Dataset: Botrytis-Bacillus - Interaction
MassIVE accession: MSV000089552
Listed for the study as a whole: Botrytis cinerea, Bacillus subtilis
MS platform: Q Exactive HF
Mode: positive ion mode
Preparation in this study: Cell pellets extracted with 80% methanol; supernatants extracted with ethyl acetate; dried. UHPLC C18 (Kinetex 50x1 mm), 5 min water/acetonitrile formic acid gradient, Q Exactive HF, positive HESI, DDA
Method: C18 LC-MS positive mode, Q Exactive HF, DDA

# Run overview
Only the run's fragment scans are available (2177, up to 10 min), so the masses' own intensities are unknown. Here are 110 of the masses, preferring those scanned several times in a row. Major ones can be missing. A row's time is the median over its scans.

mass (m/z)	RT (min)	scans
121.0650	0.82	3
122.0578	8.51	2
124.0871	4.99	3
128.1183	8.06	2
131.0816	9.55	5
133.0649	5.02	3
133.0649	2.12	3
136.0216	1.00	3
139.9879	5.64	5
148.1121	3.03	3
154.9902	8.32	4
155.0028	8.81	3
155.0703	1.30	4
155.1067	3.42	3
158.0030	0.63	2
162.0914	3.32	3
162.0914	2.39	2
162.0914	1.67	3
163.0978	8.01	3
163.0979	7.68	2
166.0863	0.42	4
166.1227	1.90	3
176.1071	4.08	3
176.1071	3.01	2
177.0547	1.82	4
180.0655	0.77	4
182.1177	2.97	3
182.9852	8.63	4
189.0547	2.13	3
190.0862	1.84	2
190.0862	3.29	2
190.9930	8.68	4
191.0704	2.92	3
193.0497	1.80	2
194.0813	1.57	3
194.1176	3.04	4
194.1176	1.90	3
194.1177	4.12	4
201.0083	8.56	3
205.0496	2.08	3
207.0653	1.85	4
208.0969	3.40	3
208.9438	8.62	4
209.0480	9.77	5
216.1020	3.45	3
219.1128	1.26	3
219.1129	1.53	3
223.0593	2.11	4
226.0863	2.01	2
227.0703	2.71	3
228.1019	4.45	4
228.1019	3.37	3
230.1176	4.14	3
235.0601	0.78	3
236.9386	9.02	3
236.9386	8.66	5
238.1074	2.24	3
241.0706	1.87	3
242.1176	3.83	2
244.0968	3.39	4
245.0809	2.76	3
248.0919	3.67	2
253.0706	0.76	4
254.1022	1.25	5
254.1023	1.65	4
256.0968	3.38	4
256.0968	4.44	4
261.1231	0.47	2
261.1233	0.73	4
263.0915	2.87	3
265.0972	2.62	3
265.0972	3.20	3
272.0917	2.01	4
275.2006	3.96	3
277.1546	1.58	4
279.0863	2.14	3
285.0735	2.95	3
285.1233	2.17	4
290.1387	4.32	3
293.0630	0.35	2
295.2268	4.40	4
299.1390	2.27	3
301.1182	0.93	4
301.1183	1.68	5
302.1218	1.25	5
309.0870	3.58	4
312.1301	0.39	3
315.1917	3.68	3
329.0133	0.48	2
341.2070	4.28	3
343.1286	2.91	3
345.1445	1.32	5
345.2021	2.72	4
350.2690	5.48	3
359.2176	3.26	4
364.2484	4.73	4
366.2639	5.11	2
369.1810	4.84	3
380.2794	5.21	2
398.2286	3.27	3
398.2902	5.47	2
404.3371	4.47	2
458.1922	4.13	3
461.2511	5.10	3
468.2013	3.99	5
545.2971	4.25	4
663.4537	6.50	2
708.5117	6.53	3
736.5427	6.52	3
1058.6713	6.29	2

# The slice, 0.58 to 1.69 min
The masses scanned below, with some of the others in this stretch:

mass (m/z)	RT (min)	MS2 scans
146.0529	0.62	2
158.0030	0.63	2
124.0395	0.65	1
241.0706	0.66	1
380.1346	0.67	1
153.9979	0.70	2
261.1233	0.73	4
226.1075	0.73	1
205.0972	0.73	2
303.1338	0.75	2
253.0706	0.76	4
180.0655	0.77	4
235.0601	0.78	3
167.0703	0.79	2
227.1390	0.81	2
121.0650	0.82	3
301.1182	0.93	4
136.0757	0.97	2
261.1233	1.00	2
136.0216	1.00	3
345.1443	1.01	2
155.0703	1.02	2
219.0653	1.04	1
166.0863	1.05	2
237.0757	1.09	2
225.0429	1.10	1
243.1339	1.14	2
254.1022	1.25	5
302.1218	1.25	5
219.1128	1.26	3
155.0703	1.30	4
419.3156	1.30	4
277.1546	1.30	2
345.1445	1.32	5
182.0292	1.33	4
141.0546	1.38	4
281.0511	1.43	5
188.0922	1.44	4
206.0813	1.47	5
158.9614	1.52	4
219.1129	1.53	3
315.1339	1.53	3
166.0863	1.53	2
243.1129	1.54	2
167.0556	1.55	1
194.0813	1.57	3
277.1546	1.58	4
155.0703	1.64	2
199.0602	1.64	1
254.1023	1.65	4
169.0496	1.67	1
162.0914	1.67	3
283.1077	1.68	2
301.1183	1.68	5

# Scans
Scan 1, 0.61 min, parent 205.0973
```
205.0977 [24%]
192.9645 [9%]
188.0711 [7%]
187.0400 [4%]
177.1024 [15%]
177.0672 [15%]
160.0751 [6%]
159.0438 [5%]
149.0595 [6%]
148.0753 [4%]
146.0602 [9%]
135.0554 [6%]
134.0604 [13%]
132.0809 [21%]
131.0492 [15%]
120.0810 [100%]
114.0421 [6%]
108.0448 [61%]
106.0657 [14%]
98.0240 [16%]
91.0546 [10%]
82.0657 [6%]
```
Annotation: Fragment formulas: 132.0809 C9H10N+, 120.0810 C8H10N+, 108.0448 C6H6NO+, 98.0240 C4H4NO2+. Ion C11H13N2O2+, likely [M+H]+ of C11H12N2O2; structure open. Class: Carboxylic acids and derivatives.
Ranked candidates for C11H12N2O2 [M+H]+:
- O=C1CNC(=O)C(Cc2ccccc2)N1 0.42
- none of these 0.58

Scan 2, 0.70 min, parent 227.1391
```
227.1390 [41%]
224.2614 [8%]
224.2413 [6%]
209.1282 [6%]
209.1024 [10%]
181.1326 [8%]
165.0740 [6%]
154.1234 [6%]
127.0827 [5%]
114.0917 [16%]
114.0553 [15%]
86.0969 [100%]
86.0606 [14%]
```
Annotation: Fragments: 114.0917 C6H12NO+, 114.0553 C5H8NO2+, 86.0969 C5H12N+. Ion C11H19N2O3+, likely [M+H]+ of C11H18N2O3; structure open. Class: Carboxylic acids and derivatives.
Ranked candidates for C11H18N2O3 [M+H]+:
- CC(C)CC1NC(=O)C2C(O)CCN2C1=O 0.07
- cyclo(L-Leu-L-4-Hyp), CC(C)CC1NC(=O)C2CC(O)CN2C1=O 0.06
- CC(C)CC1N=C(O)C2CCC(O)N2C1=O 0.04
- none of these 0.83

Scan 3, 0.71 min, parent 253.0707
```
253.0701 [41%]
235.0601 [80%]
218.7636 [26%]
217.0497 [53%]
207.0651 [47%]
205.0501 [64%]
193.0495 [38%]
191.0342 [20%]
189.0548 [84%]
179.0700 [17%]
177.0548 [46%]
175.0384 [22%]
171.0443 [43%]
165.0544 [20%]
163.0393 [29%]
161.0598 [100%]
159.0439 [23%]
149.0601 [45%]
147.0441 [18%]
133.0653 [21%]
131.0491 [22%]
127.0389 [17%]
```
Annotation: Peaks explained: 235.0601 C12H11O5+, 217.0497 C12H9O4+, 207.0651 C11H11O4+, 205.0501 C11H9O4+, 189.0548 C11H9O3+, 161.0598 C10H9O2+. Ion C12H13O6+, likely [M+H]+ of C12H12O6; structure open.

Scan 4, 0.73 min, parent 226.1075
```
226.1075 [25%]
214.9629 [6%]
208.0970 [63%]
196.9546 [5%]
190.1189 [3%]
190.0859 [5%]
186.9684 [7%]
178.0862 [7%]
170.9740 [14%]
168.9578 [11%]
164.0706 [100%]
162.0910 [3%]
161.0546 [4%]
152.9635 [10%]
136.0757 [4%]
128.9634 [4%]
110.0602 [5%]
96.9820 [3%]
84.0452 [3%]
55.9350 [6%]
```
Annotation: Fragments: 208.0970 C11H14NO3+, 164.0706 C9H10NO2+. Ion C11H16NO4+, likely [M+H]+ of C11H15NO4; structure open.

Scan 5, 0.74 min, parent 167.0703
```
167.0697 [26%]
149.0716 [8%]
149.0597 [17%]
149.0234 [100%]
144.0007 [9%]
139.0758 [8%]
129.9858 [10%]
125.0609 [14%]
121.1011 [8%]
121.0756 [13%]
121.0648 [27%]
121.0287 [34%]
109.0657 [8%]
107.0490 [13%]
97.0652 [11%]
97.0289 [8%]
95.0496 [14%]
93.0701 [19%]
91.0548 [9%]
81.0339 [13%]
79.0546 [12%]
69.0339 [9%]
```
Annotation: Fragment formulas: 149.0597 C9H9O2+, 121.0648 C8H9O+, 121.0287 C7H5O2+, 93.0701 C7H9+. Ion formula C9H11O3+; adduct and structure open.

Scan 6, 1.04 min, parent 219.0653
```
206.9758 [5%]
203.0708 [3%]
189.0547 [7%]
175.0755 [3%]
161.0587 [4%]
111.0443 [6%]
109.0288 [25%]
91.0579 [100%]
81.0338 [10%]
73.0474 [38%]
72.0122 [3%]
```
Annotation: Ion formula C12H11O4+; adduct and structure open. This ion alone may not settle the call. Much of the strong signal is not assigned to this ion.

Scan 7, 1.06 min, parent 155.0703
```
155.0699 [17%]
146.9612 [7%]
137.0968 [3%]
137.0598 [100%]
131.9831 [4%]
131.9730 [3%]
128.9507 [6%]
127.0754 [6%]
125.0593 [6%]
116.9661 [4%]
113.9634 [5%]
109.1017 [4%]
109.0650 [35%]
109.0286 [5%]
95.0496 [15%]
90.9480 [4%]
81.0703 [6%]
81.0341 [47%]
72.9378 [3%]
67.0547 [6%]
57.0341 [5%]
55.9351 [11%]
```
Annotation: Fragments: 137.0598 C8H9O2+, 109.0650 C7H9O+, 95.0496 C6H7O+, 81.0341 C5H5O+. Ion C8H11O3+, likely [M+H]+ of C8H10O3; structure open.

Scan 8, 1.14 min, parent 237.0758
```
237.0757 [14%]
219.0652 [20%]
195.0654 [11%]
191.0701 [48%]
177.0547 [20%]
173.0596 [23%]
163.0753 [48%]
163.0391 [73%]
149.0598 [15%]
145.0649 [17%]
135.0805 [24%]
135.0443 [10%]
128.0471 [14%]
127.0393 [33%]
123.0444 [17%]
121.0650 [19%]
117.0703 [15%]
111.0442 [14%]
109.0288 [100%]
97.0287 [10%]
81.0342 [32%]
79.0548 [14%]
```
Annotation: Fragment formulas: 163.0391 C9H7O3+, 109.0288 C6H5O2+. Ion C12H13O5+, likely [M+H]+ of C12H12O5; structure open.

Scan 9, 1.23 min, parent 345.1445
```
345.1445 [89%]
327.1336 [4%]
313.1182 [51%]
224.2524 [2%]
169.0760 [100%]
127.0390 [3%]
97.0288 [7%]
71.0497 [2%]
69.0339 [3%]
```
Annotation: Assigned ions: 313.1182 C17H17N2O4+, 169.0760 C11H9N2+, 97.0288 C5H5O2+. Ion C18H21N2O5+, likely [M+H]+ of C18H20N2O5; structure open.

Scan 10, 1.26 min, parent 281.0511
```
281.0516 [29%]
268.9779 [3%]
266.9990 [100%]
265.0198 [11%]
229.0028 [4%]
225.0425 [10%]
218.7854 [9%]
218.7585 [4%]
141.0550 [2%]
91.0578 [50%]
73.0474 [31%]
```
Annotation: Likely siloxane background ion.

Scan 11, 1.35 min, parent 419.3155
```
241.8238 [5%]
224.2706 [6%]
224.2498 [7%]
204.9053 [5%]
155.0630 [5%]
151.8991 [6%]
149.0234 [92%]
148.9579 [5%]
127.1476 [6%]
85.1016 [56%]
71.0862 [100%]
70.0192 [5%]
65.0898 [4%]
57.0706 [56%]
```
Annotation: Peaks explained: 149.0234 C8H5O3+, 71.0862 C5H11+. Ion C26H43O4+, likely [M+H]+ of C26H42O4; structure open. Class: Benzene and substituted derivatives.

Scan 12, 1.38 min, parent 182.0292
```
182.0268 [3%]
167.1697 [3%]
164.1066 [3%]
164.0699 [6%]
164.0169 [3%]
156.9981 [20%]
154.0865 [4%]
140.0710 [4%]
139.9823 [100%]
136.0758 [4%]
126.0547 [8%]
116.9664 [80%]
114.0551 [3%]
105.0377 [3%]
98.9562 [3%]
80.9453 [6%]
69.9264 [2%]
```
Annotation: Likely inorganic or metal-containing ion.

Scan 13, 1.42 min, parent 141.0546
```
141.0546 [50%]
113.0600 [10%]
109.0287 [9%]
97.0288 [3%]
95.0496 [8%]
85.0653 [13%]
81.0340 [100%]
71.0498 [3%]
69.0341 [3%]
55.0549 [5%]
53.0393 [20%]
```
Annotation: Assigned product ions: 85.0653 C5H9O+, 81.0340 C5H5O+, 53.0393 C4H5+. Ion C7H9O3+, likely [M+H]+ of C7H8O3; structure open.
Ranked candidates for C7H8O3 [M+H]+:
- COCc1ccc(C=O)o1 0.15
- 4-methoxycyclohex-4-ene-1,2-dione, COC1=CCC(=O)C(=O)C1 0.04
- 4-methoxycyclohex-4-ene-1,3-dione, COC1=CCC(=O)CC1=O 0.03
- none of these 0.78

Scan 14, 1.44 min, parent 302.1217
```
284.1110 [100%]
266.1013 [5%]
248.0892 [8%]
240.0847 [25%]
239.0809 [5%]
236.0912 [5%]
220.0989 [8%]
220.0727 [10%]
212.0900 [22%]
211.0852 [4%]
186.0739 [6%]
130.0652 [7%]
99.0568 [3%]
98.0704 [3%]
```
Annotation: Ion formula C16H17N2O4+; adduct and structure open. What was isolated is the M+1 isotope of that ion.

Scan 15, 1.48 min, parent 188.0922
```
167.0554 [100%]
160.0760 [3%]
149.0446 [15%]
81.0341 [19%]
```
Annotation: Likely siloxane background ion.

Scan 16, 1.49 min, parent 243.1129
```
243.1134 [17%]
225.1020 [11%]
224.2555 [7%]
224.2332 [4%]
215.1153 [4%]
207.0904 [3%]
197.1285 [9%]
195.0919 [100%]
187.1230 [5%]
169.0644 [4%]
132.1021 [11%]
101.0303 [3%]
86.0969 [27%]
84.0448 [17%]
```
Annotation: Fragments: 195.0919 C13H11N2+, 84.0448 C4H6NO+. Ion C14H15N2O2+, likely [M+H]+ of C14H14N2O2; structure open.
Ranked candidates for C14H14N2O2 [M+H]+:
- Fusarindole C, OCCC(O)c1nccc2c1[nH]c1ccccc12 0.48
- [3-(hydroxymethyl)-9-methylpyrido[3,4-b]indol-4-yl]methanol, Cn1c2ccccc2c2c(CO)c(CO)ncc21 0.03
- none of these 0.49

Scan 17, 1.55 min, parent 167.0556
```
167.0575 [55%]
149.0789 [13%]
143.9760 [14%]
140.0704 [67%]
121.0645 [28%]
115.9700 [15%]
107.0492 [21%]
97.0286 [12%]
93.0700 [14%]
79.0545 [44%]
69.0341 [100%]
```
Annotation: Likely inorganic or metal-containing ion. This scan alone may not settle the call.

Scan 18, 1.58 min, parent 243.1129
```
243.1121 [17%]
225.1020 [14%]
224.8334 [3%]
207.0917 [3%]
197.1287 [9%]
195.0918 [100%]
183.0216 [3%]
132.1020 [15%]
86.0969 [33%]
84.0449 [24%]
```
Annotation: Assigned product ions: 225.1020 C14H13N2O+, 195.0918 C13H11N2+, 84.0449 C4H6NO+. Ion C14H15N2O2+, likely [M+H]+ of C14H14N2O2; structure open.
Ranked candidates for C14H14N2O2 [M+H]+:
- Fusarindole C, OCCC(O)c1nccc2c1[nH]c1ccccc12 0.48
- [3-(hydroxymethyl)-9-methylpyrido[3,4-b]indol-4-yl]methanol, Cn1c2ccccc2c2c(CO)c(CO)ncc21 0.03
- none of these 0.49

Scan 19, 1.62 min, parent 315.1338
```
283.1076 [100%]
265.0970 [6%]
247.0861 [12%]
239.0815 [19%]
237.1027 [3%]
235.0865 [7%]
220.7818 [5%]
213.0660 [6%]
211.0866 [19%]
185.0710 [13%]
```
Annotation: Fragment formulas: 283.1076 C16H15N2O3+, 239.0815 C14H11N2O2+, 211.0866 C13H11N2O+. Ion C17H19N2O4+, likely [M+H]+ of C17H18N2O4; structure open. Class: Harmala alkaloids.
Ranked candidates for C17H18N2O4 [M+H]+:
- COC(CC(=O)c1nccc2c1[nH]c1ccccc12)C(O)CO (in silico) 0.18
- none of these 0.82

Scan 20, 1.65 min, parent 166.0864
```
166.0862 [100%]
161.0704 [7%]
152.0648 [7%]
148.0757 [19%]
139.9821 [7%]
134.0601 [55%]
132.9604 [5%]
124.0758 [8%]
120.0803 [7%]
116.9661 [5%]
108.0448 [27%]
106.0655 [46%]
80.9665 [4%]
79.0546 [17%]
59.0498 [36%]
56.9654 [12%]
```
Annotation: Assigned ions: 134.0601 C8H8NO+, 106.0655 C7H8N+, 59.0498 C3H7O+. Ion formula C9H12NO2+; adduct and structure open.

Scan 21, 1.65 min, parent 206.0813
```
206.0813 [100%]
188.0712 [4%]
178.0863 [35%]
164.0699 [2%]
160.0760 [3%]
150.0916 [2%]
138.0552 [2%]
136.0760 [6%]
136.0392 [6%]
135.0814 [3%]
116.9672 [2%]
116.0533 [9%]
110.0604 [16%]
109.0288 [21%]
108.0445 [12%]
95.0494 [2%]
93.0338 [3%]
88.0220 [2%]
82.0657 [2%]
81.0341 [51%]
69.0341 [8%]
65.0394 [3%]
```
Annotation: Assigned product ions: 178.0863 C10H12NO2+, 109.0288 C6H5O2+, 81.0341 C5H5O+. Ion formula C11H12NO3+; adduct and structure open.

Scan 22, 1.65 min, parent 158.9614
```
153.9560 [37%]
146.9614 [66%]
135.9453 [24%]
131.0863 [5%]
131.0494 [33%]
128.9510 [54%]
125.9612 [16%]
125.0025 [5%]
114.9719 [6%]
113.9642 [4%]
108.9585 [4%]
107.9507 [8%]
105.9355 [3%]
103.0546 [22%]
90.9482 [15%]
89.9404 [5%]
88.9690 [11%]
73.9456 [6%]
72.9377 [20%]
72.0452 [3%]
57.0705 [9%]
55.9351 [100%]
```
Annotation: Likely salt cluster ion.

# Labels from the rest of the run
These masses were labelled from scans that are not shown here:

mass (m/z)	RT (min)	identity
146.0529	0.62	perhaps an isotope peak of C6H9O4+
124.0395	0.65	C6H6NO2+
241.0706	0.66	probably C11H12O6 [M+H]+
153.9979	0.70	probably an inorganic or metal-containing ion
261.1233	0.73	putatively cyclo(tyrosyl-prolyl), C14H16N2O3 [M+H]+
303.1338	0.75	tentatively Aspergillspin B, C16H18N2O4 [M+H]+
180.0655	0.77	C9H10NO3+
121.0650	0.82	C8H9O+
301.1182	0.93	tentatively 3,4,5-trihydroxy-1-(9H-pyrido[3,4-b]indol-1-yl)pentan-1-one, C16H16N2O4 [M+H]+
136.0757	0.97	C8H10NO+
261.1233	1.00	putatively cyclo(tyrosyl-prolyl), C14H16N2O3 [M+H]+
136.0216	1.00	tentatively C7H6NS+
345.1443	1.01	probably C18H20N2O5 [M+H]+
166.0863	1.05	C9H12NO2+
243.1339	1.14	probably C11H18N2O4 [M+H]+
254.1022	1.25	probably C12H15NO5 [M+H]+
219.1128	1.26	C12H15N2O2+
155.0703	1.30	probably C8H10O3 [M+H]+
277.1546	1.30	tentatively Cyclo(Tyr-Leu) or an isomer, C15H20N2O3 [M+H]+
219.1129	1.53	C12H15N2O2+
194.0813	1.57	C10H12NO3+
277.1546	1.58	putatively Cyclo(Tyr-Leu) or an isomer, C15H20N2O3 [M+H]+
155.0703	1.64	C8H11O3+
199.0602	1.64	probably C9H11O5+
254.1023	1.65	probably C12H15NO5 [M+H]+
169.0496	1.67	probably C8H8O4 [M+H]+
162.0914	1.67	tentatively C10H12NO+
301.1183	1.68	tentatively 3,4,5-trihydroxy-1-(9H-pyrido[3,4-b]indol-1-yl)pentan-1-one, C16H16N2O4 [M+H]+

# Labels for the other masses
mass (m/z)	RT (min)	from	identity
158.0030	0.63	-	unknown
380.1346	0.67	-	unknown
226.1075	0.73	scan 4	probably C11H15NO4 [M+H]+
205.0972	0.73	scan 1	probably C11H12N2O2 [M+H]+
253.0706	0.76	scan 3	probably C12H12O6 [M+H]+
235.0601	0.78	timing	probably [M+H-H2O]+ of the molecule that gives 253.0706 (C12H12O6)
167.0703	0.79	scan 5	C9H11O3+
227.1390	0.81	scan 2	probably C11H18N2O3 [M+H]+
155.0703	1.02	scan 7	probably C8H10O3 [M+H]+
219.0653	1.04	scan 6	probably C12H11O4+ (the spectrum may be mixed)
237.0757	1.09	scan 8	probably C12H12O5 [M+H]+
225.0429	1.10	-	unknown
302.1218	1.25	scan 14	perhaps an isotope peak of C16H17N2O4+
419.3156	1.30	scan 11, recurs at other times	probably C26H42O4 [M+H]+ (perhaps background, or a peak's tail)
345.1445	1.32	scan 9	probably C18H20N2O5 [M+H]+
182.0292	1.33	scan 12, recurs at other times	probably an inorganic or metal-containing ion (perhaps background, or a peak's tail)
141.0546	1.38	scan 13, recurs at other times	probably C7H8O3 [M+H]+ (perhaps background, or a peak's tail)
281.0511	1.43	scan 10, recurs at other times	probably a siloxane background ion (perhaps background, or a peak's tail)
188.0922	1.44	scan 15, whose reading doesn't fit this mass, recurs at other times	unknown (perhaps background, or a peak's tail)
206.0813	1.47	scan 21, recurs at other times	C11H12NO3+ (perhaps background, or a peak's tail)
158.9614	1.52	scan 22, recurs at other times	probably a salt cluster ion (perhaps background, or a peak's tail)
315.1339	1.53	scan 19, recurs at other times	probably C17H18N2O4 [M+H]+ (perhaps background, or a peak's tail)
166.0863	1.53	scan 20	C9H12NO2+
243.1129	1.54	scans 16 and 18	probably C14H14N2O2 [M+H]+
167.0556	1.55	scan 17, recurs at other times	probably an inorganic or metal-containing ion (perhaps background, or a peak's tail)
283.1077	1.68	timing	probably [M+H-H2O]+ of the molecule that gives 301.1183 (C16H16N2O4)

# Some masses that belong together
- At 0.76 min, 2 masses probably come from one molecule, C12H12O6: 253.0706 [M+H]+ and 235.0601 [M+H-H2O]+.
- At 1.68 min, 2 masses probably come from one molecule, tentatively 3,4,5-trihydroxy-1-(9H-pyrido[3,4-b]indol-1-yl)pentan-1-one (C16H16N2O4): 301.1183 [M+H]+ and 283.1077 [M+H-H2O]+.